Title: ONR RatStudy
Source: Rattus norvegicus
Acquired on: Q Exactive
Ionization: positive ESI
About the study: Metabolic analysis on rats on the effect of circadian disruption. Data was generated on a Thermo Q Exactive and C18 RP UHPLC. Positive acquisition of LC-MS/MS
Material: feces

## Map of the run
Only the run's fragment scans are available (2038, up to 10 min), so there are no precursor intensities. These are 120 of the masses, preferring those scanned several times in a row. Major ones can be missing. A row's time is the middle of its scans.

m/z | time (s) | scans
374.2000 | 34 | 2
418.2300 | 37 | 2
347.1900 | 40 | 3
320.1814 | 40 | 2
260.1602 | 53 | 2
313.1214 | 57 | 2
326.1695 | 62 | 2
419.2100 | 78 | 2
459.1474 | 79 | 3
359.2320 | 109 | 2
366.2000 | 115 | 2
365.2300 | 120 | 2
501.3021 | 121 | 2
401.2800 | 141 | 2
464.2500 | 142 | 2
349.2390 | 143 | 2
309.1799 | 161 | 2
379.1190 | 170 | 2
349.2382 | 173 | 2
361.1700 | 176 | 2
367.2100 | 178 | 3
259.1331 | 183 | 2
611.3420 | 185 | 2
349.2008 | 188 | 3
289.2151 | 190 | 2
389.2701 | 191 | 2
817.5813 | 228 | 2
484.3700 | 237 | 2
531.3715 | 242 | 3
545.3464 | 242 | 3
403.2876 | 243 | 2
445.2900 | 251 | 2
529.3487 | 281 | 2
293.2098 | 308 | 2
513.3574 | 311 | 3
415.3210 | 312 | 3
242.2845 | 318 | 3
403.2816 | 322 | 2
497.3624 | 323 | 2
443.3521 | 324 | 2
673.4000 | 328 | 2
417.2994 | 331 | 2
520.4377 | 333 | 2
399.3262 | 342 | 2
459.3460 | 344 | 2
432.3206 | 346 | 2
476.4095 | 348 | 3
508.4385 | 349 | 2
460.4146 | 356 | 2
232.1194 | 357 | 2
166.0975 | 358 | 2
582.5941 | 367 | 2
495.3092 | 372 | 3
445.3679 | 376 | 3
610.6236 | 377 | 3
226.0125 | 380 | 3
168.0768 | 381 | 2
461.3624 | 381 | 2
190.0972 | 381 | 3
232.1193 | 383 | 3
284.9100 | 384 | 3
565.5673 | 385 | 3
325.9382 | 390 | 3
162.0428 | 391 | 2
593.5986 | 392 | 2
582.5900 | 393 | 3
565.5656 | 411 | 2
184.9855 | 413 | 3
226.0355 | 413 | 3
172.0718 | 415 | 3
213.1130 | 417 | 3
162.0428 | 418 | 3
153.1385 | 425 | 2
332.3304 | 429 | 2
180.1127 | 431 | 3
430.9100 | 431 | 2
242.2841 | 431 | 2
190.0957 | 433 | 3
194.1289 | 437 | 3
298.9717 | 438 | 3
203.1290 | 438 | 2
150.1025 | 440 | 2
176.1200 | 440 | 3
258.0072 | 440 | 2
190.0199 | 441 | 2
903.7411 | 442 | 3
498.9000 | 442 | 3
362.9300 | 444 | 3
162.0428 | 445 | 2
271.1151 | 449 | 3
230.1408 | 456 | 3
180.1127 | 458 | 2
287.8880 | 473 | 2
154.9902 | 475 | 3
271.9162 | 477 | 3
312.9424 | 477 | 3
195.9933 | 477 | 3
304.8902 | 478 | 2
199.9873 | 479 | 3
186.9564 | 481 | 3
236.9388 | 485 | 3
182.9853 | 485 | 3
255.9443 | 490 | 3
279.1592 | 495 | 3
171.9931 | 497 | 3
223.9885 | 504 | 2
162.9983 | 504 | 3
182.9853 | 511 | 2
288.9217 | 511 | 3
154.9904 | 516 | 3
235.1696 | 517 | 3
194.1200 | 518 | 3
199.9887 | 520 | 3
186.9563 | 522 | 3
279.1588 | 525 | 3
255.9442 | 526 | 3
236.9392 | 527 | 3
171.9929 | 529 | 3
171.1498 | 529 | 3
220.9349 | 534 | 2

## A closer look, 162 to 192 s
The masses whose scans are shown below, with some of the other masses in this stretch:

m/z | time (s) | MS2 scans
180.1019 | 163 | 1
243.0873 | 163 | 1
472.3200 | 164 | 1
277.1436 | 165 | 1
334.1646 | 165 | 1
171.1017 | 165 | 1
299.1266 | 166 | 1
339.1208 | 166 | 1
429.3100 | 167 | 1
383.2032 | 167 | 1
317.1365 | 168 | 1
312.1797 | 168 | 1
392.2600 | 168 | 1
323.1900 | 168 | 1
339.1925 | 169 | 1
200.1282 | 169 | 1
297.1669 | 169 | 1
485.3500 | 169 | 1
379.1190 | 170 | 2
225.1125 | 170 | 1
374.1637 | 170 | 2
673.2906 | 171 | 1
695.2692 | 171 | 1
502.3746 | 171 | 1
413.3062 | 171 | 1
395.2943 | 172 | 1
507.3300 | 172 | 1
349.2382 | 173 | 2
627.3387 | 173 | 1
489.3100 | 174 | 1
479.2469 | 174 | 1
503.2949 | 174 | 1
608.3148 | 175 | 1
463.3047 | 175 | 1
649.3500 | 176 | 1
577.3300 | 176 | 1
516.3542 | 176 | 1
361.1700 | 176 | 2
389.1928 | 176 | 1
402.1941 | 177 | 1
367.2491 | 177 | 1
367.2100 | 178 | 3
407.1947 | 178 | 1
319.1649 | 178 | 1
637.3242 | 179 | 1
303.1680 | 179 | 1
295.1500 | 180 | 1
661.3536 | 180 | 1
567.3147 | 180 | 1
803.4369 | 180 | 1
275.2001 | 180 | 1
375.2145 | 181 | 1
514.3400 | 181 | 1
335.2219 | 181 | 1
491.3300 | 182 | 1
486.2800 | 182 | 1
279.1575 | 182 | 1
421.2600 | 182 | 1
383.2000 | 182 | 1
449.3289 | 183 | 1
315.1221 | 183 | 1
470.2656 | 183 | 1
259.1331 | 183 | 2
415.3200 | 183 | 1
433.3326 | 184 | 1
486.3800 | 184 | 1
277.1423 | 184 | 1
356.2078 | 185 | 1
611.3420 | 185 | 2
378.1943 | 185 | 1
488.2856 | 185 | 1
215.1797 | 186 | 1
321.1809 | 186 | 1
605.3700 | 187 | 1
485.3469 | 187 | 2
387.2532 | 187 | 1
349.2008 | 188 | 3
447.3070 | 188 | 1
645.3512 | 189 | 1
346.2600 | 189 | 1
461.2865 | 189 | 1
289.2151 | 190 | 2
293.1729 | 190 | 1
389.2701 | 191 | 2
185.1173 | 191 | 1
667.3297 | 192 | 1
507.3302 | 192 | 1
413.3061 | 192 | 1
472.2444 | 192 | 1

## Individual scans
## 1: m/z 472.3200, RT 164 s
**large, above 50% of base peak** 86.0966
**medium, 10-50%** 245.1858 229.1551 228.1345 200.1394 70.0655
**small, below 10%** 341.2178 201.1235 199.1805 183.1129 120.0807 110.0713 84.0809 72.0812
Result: By mass alone: 120.0807 C8H10N+, 86.0966 C5H12N+, 84.0809 C5H10N+, 72.0812 C4H10N+, 70.0655 C4H8N+.

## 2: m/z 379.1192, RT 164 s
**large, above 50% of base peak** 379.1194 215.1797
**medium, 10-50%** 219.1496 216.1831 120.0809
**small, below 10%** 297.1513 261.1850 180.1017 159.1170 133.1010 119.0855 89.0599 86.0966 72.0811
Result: By mass alone: 133.1010 C10H13+, 120.0809 C8H10N+, 119.0855 C9H11+, 89.0599 C4H9O2+, 86.0966 C5H12N+, 72.0811 C4H10N+.

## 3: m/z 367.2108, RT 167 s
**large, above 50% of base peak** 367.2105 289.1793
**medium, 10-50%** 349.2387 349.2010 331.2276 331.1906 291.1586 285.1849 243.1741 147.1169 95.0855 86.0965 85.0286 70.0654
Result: Losses from the precursor: H2O to 349.2010, 2 H2O to 331.1906. By mass alone: 147.1169 C11H15+, 95.0855 C7H11+, 86.0965 C5H12N+, 85.0286 C4H5O2+, 70.0654 C4H8N+.

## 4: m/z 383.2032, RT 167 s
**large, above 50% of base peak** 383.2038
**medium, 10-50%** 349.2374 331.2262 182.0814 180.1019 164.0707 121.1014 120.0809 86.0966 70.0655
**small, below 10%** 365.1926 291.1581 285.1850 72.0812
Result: Losses from the precursor: H2O to 365.1926. By mass alone: 121.1014 C9H13+, 120.0809 C8H10N+, 86.0966 C5H12N+, 72.0812 C4H10N+, 70.0655 C4H8N+.

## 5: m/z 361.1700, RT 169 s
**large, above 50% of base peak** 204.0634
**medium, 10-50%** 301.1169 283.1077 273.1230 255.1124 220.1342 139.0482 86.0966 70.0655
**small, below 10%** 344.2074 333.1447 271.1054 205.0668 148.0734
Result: By mass alone: 86.0966 C5H12N+, 70.0655 C4H8N+.

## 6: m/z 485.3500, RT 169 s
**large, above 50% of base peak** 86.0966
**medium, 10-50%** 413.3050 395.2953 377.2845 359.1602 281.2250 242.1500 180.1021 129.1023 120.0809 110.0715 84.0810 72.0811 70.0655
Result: By mass alone: 120.0809 C8H10N+, 86.0966 C5H12N+, 84.0810 C5H10N+, 72.0811 C4H10N+, 70.0655 C4H8N+.

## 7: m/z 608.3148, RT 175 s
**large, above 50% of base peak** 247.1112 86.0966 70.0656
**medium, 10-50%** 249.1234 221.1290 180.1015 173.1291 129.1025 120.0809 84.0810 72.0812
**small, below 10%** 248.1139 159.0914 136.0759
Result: By mass alone: 159.0914 C10H11N2+, 129.1025 C6H13N2O+, 120.0809 C8H10N+, 86.0966 C5H12N+, 84.0810 C5H10N+, 72.0812 C4H10N+, 70.0656 C4H8N+.

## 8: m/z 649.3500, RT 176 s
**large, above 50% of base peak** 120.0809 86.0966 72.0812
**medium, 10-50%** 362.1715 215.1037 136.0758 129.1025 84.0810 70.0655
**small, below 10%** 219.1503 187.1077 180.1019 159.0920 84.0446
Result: By mass alone: 129.1025 C6H13N2O+, 120.0809 C8H10N+, 86.0966 C5H12N+, 84.0810 C5H10N+, 84.0446 C4H6NO+, 72.0812 C4H10N+, 70.0655 C4H8N+.

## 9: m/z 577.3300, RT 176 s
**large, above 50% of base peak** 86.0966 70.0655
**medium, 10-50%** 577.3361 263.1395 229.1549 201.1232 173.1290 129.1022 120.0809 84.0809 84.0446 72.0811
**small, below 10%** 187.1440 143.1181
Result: Tentative formulas, best first: C31H49N2O6S+, score 0.14. By mass alone: 120.0809 C8H10N+, 86.0966 C5H12N+, 84.0809 C5H10N+, 84.0446 C4H6NO+, 72.0811 C4H10N+, 70.0655 C4H8N+.

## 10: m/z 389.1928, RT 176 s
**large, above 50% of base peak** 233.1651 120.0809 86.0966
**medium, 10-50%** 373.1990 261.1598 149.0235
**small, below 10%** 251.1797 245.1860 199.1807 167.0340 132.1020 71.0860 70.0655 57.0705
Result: Tentative formulas, best first: C17H29N2O8+, score 0.15; C18H33N2O3S2+, score 0.10. By mass alone: 120.0809 C8H10N+, 86.0966 C5H12N+, 71.0860 C5H11+.

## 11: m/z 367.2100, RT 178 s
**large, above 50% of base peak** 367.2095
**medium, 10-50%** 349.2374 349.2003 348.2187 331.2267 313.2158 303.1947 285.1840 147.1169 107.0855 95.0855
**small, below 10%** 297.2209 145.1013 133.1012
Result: Losses from the precursor: H2O to 349.2003, CH2O2 + H2O to 303.1947. By mass alone: 147.1169 C11H15+, 145.1013 C11H13+, 133.1012 C10H13+, 107.0855 C8H11+, 95.0855 C7H11+.

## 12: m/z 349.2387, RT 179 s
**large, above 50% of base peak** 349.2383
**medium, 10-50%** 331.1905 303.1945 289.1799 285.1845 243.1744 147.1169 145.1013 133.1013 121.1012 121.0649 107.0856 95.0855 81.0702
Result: Composition C21H33O4+; not identified further.
Peaks:
  m/z 349.2383 C21H33O4+ precursor
  m/z 303.1945 C19H27O3+ loss of C2H6O
  m/z 289.1799 C18H25O3+ loss of C3H8O
  m/z 285.1845 C19H25O2+
  m/z 243.1744 C17H23O+
  m/z 147.1169 C11H15+
  m/z 145.1013 C11H13+
  m/z 133.1013 C10H13+
  m/z 121.1012 C9H13+
  m/z 121.0649 C8H9O+
  m/z 107.0856 C8H11+
  m/z 95.0855 C7H11+
  m/z 81.0702 C6H9+

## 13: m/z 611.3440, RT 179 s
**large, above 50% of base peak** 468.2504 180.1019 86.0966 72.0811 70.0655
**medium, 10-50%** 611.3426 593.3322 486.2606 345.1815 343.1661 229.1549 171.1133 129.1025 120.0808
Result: C33H47N4O7+; most likely C33H46N4O7 as [M+H]+. No structure assigned. This scan alone may not settle the call.
Peaks:
  m/z 611.3426 C33H47N4O7+ precursor
  m/z 593.3322 C33H45N4O6+ loss of H2O
  m/z 486.2606 C26H36N3O6+
  m/z 468.2504 C26H34N3O5+
  m/z 345.1815 C19H25N2O4+
  m/z 343.1661 C19H23N2O4+
  m/z 229.1549 C11H21N2O3+
  m/z 180.1019 C10H14NO2+
  m/z 171.1133 C8H15N2O2+
  m/z 129.1025 C6H13N2O+
  m/z 120.0808 C8H10N+
  m/z 86.0966 C5H12N+
  m/z 72.0811 C4H10N+
  m/z 70.0655 C4H8N+

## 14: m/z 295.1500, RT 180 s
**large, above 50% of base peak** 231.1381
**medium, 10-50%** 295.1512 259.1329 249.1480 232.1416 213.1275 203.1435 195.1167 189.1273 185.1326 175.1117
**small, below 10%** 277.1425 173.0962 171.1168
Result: Tentative composition C11H23N2O7+. The call may need more than this one scan. Much of the strong signal is not assigned to this ion.

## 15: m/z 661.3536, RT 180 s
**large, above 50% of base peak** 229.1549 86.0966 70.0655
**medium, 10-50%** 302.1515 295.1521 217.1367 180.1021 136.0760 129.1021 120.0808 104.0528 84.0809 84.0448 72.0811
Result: By mass alone: 136.0760 C8H10NO+, 120.0808 C8H10N+, 86.0966 C5H12N+, 84.0809 C5H10N+, 84.0448 C4H6NO+, 72.0811 C4H10N+, 70.0655 C4H8N+.

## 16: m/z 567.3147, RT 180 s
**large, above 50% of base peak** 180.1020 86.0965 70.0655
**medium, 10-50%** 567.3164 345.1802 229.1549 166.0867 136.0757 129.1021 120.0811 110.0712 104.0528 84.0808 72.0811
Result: By mass alone: 120.0811 C8H10N+, 110.0712 C5H8N3+, 86.0965 C5H12N+, 84.0808 C5H10N+, 72.0811 C4H10N+, 70.0655 C4H8N+.

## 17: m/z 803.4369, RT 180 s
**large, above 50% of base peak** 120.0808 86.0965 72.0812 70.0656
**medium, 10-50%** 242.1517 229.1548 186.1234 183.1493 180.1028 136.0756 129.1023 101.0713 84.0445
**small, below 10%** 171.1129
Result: By mass alone: 120.0808 C8H10N+, 101.0713 C4H9N2O+, 86.0965 C5H12N+, 84.0445 C4H6NO+, 72.0812 C4H10N+, 70.0656 C4H8N+.

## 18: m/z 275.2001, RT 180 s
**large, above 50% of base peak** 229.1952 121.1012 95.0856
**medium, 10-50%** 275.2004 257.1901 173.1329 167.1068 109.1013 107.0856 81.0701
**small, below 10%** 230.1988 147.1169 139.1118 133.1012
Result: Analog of 7-ethenyl-1,4a,7-trimethyl-3,4,4b,5,6,9,10,10a-octahydro-2H-phenanthrene-1-carboxylic acid (C=CC1(C)C=C2CCC3C(C)(C(=O)O)CCCC3(C)C2CC1); mass difference -28.0313, -C2H4. 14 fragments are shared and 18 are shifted. Ion C18H27O2+, neutral C18H26O2. The scaffold is a hypothesis.
Peaks:
  m/z 275.2004 C18H27O2+ precursor
  m/z 257.1901 C18H25O+ loss of H2O
  m/z 229.1952 C17H25+ loss of CH2O2
  m/z 173.1329 C13H17+
  m/z 167.1068 C10H15O2+
  m/z 147.1169 C11H15+
  m/z 139.1118 C9H15O+
  m/z 133.1012 C10H13+
  m/z 121.1012 C9H13+
  m/z 109.1013 C8H13+
  m/z 107.0856 C8H11+
  m/z 95.0856 C7H11+
  m/z 81.0701 C6H9+

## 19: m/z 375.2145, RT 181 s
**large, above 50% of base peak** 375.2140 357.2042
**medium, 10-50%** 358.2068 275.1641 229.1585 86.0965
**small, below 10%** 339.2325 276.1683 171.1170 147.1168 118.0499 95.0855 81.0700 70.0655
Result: Losses from the precursor: H2O to 357.2042. By mass alone: 171.1170 C13H15+, 147.1168 C11H15+, 118.0499 C4H8NO3+, 95.0855 C7H11+, 86.0965 C5H12N+, 81.0700 C6H9+, 70.0655 C4H8N+.

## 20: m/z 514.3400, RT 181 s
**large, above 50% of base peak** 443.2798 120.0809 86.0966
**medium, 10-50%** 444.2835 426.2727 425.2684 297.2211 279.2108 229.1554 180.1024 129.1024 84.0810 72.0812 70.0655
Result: Tentative composition C27H48NO8+. This scan alone may not settle the call.
Peaks:
  m/z 443.2798 C27H39O5+
  m/z 425.2684 C27H37O4+
  m/z 279.2108 C21H27+
  m/z 180.1024 C10H14NO2+

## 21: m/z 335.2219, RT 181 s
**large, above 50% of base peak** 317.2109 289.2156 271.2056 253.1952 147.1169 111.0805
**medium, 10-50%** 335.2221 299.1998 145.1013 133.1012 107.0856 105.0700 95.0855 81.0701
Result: Losses from the precursor: H2O to 317.2109, 2 H2O to 299.1998, CH2O2 to 289.2156, CH2O2 + H2O to 271.2056. By mass alone: 147.1169 C11H15+, 145.1013 C11H13+, 133.1012 C10H13+, 107.0856 C8H11+, 105.0700 C8H9+, 95.0855 C7H11+, 81.0701 C6H9+.

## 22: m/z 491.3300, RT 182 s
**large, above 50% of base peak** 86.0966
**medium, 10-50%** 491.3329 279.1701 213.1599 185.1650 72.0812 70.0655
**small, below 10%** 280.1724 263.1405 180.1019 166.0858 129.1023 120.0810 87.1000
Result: Tentative formulas, best first: C28H47N2O3S+, score 0.21. By mass alone: 120.0810 C8H10N+, 86.0966 C5H12N+, 72.0812 C4H10N+, 70.0655 C4H8N+.

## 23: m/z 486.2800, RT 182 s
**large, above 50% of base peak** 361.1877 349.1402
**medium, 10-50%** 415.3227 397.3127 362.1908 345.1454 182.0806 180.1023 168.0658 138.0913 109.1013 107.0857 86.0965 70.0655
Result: By mass alone: 109.1013 C8H13+, 107.0857 C8H11+, 86.0965 C5H12N+, 70.0655 C4H8N+.

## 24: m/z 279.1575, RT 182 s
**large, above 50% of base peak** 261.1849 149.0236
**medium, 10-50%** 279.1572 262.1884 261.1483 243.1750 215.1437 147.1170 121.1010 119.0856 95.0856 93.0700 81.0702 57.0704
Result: [M+H]+ of C16H22O4; a weak lead is Dibutyl phthalate, CCCCOC(=O)c1ccccc1C(=O)OCCCC or something close to it. This scan alone may not settle the call.
Peaks:
  m/z 279.1572 C16H23O4+ precursor
  m/z 261.1483 C16H21O3+ loss of H2O
  m/z 215.1437 C15H19O+ loss of CH2O2 + H2O
  m/z 149.0236 C8H5O3+
  m/z 147.1170 C11H15+
  m/z 121.1010 C9H13+
  m/z 119.0856 C9H11+
  m/z 95.0856 C7H11+
  m/z 93.0700 C7H9+
  m/z 81.0702 C6H9+
  m/z 57.0704 C4H9+

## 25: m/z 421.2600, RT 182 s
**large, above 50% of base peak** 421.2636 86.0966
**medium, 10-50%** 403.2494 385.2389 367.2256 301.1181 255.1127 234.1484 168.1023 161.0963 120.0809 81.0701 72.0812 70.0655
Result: Tentative formulas, best first: C25H33N4O2+, score 0.62. If right, neutral C25H32N4O2, [M+H]+. Assuming C25H33N4O2+: fragment formulas: 403.2494 C25H31N4O+, 385.2389 C25H29N4+, 255.1127 C15H15N2O2+, 234.1484 C14H20NO2+, 168.1023 C9H14NO2+, 161.0963 C11H13O+, 120.0809 C8H10N+, 86.0966 C5H12N+, 81.0701 C6H9+, 72.0812 C4H10N+, 70.0655 C4H8N+. Losses from the precursor: H2O to 403.2494, 2 H2O to 385.2389.

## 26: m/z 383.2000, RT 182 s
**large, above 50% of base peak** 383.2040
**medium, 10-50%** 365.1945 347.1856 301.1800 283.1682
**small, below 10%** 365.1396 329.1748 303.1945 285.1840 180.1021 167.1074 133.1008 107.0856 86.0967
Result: By mass alone: 133.1008 C10H13+, 107.0856 C8H11+, 86.0967 C5H12N+.

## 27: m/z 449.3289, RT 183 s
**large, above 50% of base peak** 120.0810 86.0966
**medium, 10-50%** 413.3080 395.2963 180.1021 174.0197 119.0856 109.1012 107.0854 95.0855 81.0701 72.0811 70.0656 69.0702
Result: Losses from the precursor: 2 H2O to 413.3080, 3 H2O to 395.2963. By mass alone: 120.0810 C8H10N+, 119.0856 C9H11+, 109.1012 C8H13+, 107.0854 C8H11+, 95.0855 C7H11+, 86.0966 C5H12N+, 81.0701 C6H9+, 72.0811 C4H10N+, 70.0656 C4H8N+, 69.0702 C5H9+.

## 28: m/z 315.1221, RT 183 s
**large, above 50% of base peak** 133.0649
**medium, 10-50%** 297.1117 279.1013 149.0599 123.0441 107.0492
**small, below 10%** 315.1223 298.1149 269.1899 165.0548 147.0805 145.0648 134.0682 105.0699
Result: C18H19O5+; most likely C18H18O5 as [M+H]+. No structure assigned.
Peaks:
  m/z 315.1223 C18H19O5+ precursor
  m/z 297.1117 C18H17O4+ loss of H2O
  m/z 279.1013 C18H15O3+ loss of 2 H2O
  m/z 165.0548 C9H9O3+
  m/z 149.0599 C9H9O2+
  m/z 145.0648 C10H9O+
  m/z 133.0649 C9H9O+
  m/z 123.0441 C7H7O2+
  m/z 107.0492 C7H7O+
  m/z 105.0699 C8H9+
Structure candidates for C18H18O5 [M+H]+, most likely first:
  0.26 5-Hydroxyenterolactone, O=C1OCC(Cc2cccc(O)c2)C1Cc1cc(O)cc(O)c1
  0.10 4'-Hydroxyenterolactone, O=C1OCC(Cc2ccc(O)c(O)c2)C1Cc1cccc(O)c1
  0.08 4-Hydroxyenterolactone, O=C1OCC(Cc2cccc(O)c2)C1Cc1ccc(O)c(O)c1
  0.04 6'-Hydroxyenterolactone, O=C1OCC(Cc2cc(O)ccc2O)C1Cc1cccc(O)c1
  0.04 6-Hydroxyenterolactone, O=C1OCC(Cc2cccc(O)c2)C1Cc1cc(O)ccc1O
  0.48 not listed

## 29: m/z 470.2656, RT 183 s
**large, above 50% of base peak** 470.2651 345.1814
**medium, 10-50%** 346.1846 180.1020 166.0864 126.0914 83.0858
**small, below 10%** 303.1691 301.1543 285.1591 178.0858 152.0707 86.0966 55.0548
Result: Tentative composition C26H36N3O5+. May be an in-source fragment.
Peaks:
  m/z 470.2651 C26H36N3O5+ precursor
  m/z 345.1814 C19H25N2O4+
  m/z 301.1543 C17H21N2O3+
  m/z 285.1591 C17H21N2O2+
  m/z 180.1020 C10H14NO2+
  m/z 178.0858 C10H12NO2+
  m/z 166.0864 C9H12NO2+
  m/z 152.0707 C8H10NO2+
  m/z 126.0914 C7H12NO+
  m/z 86.0966 C5H12N+
  m/z 83.0858 C6H11+
  m/z 55.0548 C4H7+

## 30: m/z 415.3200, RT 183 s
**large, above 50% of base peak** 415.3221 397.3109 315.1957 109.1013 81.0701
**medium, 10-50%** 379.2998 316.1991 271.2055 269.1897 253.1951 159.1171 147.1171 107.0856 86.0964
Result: Losses from the precursor: H2O to 397.3109, 2 H2O to 379.2998. By mass alone: 159.1171 C12H15+, 147.1171 C11H15+, 109.1013 C8H13+, 107.0856 C8H11+, 86.0964 C5H12N+, 81.0701 C6H9+.

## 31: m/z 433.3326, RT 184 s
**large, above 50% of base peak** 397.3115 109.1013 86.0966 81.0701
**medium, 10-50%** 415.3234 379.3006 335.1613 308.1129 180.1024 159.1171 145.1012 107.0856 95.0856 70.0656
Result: Losses from the precursor: H2O to 415.3234, 2 H2O to 397.3115, 3 H2O to 379.3006. By mass alone: 159.1171 C12H15+, 145.1012 C11H13+, 109.1013 C8H13+, 107.0856 C8H11+, 95.0856 C7H11+, 86.0966 C5H12N+, 81.0701 C6H9+, 70.0656 C4H8N+.

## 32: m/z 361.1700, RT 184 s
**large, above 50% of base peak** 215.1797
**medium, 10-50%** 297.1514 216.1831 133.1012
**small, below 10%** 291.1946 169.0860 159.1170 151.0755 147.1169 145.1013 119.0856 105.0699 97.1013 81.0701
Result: By mass alone: 159.1170 C12H15+, 145.1013 C11H13+, 133.1012 C10H13+.

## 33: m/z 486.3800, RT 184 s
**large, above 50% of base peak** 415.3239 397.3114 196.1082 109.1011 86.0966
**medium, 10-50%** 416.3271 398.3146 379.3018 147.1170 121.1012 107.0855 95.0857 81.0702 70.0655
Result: Composition C27H52NO6+; not identified further.
Peaks:
  m/z 397.3114 C27H41O2+
  m/z 147.1170 C11H15+
  m/z 121.1012 C9H13+
  m/z 109.1011 C8H13+
  m/z 107.0855 C8H11+
  m/z 95.0857 C7H11+
  m/z 81.0702 C6H9+

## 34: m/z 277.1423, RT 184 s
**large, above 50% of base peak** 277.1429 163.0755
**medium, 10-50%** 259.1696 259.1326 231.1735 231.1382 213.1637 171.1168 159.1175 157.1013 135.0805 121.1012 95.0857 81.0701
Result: Composition C16H21O4+; not identified further.
Peaks:
  m/z 277.1429 C16H21O4+ precursor
  m/z 259.1326 C16H19O3+ loss of H2O
  m/z 231.1382 C15H19O2+ loss of CH2O2
  m/z 171.1168 C13H15+
  m/z 163.0755 C10H11O2+
  m/z 159.1175 C12H15+
  m/z 157.1013 C12H13+
  m/z 135.0805 C9H11O+
  m/z 121.1012 C9H13+
  m/z 95.0857 C7H11+
  m/z 81.0701 C6H9+
Structure candidates, most likely first:
  0.36 CC(=CCC1=C(C)C(=O)C(C)=C(C)C1=O)CCC(=O)O as [M+H]+
  0.12 CC1=C(C)C(=O)C(CCC2(C)CCC(=O)O2)=C(C)C1=O as [M+H]+
  0.07 Tocopheronic acid, CC1=C(C)C(=O)C(CCC(C)(O)CCC(=O)O)=C(C)C1=O as [M+H-H2O]+
  0.45 not listed

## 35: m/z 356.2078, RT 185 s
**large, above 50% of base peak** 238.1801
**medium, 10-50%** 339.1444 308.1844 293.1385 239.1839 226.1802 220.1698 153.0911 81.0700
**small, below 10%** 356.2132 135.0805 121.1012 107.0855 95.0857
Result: Tentative formulas, best first: C18H30NO6+, score 0.77. Assuming C18H30NO6+: fragments: 308.1844 C17H26NO4+, 293.1385 C16H21O5+, 238.1801 C14H24NO2+, 226.1802 C13H24NO2+, 220.1698 C14H22NO+, 153.0911 C9H13O2+, 135.0805 C9H11O+, 121.1012 C9H13+, 107.0855 C8H11+, 95.0857 C7H11+, 81.0700 C6H9+.

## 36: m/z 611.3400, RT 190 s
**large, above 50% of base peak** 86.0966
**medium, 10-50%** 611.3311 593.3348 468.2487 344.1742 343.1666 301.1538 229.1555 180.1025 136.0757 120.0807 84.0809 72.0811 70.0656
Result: Tentative composition C33H47N4O7+. This scan alone may not settle the call.
Peaks:
  m/z 593.3348 C33H45N4O6+ loss of H2O
  m/z 468.2487 C26H34N3O5+
  m/z 344.1742 C22H22N3O+
  m/z 343.1666 C19H23N2O4+
  m/z 301.1538 C17H21N2O3+
  m/z 229.1555 C11H21N2O3+
  m/z 180.1025 C10H14NO2+
  m/z 136.0757 C8H10NO+
  m/z 120.0807 C8H10N+
  m/z 86.0966 C5H12N+
  m/z 84.0809 C5H10N+
  m/z 72.0811 C4H10N+
  m/z 70.0656 C4H8N+

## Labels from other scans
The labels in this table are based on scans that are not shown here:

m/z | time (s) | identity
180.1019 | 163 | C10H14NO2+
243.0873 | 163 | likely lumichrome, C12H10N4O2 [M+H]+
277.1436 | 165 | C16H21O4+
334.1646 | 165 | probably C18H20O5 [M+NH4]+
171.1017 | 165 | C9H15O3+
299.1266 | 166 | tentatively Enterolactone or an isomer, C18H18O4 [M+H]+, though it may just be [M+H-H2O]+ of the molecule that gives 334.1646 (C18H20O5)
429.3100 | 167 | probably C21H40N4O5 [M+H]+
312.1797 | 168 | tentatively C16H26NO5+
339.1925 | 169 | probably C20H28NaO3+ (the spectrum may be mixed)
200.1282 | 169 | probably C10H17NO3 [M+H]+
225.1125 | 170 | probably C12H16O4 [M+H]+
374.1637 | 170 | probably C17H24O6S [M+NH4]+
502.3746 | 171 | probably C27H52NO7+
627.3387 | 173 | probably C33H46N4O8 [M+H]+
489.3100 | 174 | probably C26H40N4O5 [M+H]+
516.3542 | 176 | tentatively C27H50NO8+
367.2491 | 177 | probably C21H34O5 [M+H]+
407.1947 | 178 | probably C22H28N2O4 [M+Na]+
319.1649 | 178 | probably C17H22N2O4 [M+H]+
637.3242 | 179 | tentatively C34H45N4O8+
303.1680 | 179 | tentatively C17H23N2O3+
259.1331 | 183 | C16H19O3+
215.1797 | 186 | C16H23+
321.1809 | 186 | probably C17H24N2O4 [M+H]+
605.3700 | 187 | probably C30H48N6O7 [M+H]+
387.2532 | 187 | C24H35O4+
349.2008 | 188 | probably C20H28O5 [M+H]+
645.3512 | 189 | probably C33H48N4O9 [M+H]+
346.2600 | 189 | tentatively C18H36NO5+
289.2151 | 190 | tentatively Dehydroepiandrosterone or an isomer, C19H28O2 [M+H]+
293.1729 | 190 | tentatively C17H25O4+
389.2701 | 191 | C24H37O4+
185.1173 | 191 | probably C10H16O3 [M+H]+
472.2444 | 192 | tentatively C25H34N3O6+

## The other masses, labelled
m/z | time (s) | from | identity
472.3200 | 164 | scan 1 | no label
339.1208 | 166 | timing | probably [M+Na]+ of the molecule that gives 334.1646 (C18H20O5)
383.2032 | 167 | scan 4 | no label
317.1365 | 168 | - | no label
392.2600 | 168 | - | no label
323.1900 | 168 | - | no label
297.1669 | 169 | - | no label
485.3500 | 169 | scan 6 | no label
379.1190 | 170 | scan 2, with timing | probably [M+Na]+ of the molecule that gives 374.1637 (C17H24O6S)
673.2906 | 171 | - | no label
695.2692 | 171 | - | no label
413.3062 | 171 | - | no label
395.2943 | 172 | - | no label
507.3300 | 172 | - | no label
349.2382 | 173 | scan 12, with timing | probably [M+H-H2O]+ of the molecule that gives 367.2491 (C21H34O5)
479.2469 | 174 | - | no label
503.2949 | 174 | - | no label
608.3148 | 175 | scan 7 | no label
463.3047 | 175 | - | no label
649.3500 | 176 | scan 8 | no label
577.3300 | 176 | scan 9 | no label
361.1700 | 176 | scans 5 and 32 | no label
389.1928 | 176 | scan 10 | no label
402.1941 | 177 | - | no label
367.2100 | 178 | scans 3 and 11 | no label
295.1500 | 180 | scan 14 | tentatively C11H23N2O7+ (the spectrum may be mixed)
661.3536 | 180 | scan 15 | no label
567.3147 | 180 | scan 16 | no label
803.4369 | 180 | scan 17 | no label
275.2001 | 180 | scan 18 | C18H27O2+
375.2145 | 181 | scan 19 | no label
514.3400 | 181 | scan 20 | tentatively C27H48NO8+
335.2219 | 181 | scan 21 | no label
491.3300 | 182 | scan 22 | no label
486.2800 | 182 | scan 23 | no label
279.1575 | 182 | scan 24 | tentatively Dibutyl phthalate or an isomer, C16H22O4 [M+H]+, usually a lab contaminant
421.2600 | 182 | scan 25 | no label
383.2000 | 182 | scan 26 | no label
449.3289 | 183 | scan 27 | no label
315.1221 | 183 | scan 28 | probably C18H18O5 [M+H]+
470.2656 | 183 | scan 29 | tentatively C26H36N3O5+
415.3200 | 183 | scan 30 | no label
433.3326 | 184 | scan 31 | no label
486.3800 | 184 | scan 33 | C27H52NO6+
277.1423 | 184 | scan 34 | C16H21O4+
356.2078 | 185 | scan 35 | no label
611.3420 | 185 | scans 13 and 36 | probably C33H46N4O7 [M+H]+
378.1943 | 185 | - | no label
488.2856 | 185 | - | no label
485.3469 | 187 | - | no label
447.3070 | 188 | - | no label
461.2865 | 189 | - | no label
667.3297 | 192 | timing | probably [M+Na]+ of the molecule that gives 645.3512 (C33H48N4O9)
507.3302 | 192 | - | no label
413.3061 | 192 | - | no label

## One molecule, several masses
- At 165 s, 2 masses probably come from one molecule, C18H20O5: 334.1646 [M+NH4]+ and 339.1208 [M+Na]+.
- At 170 s, 2 masses probably come from one molecule, C17H24O6S: 374.1637 [M+NH4]+ and 379.1190 [M+Na]+.
- At 177 s, 2 masses probably come from one molecule, C21H34O5: 367.2491 [M+H]+ and 349.2382 [M+H-H2O]+.
- At 189 s, 2 masses probably come from one molecule, C33H48N4O9: 645.3512 [M+H]+ and 667.3297 [M+Na]+.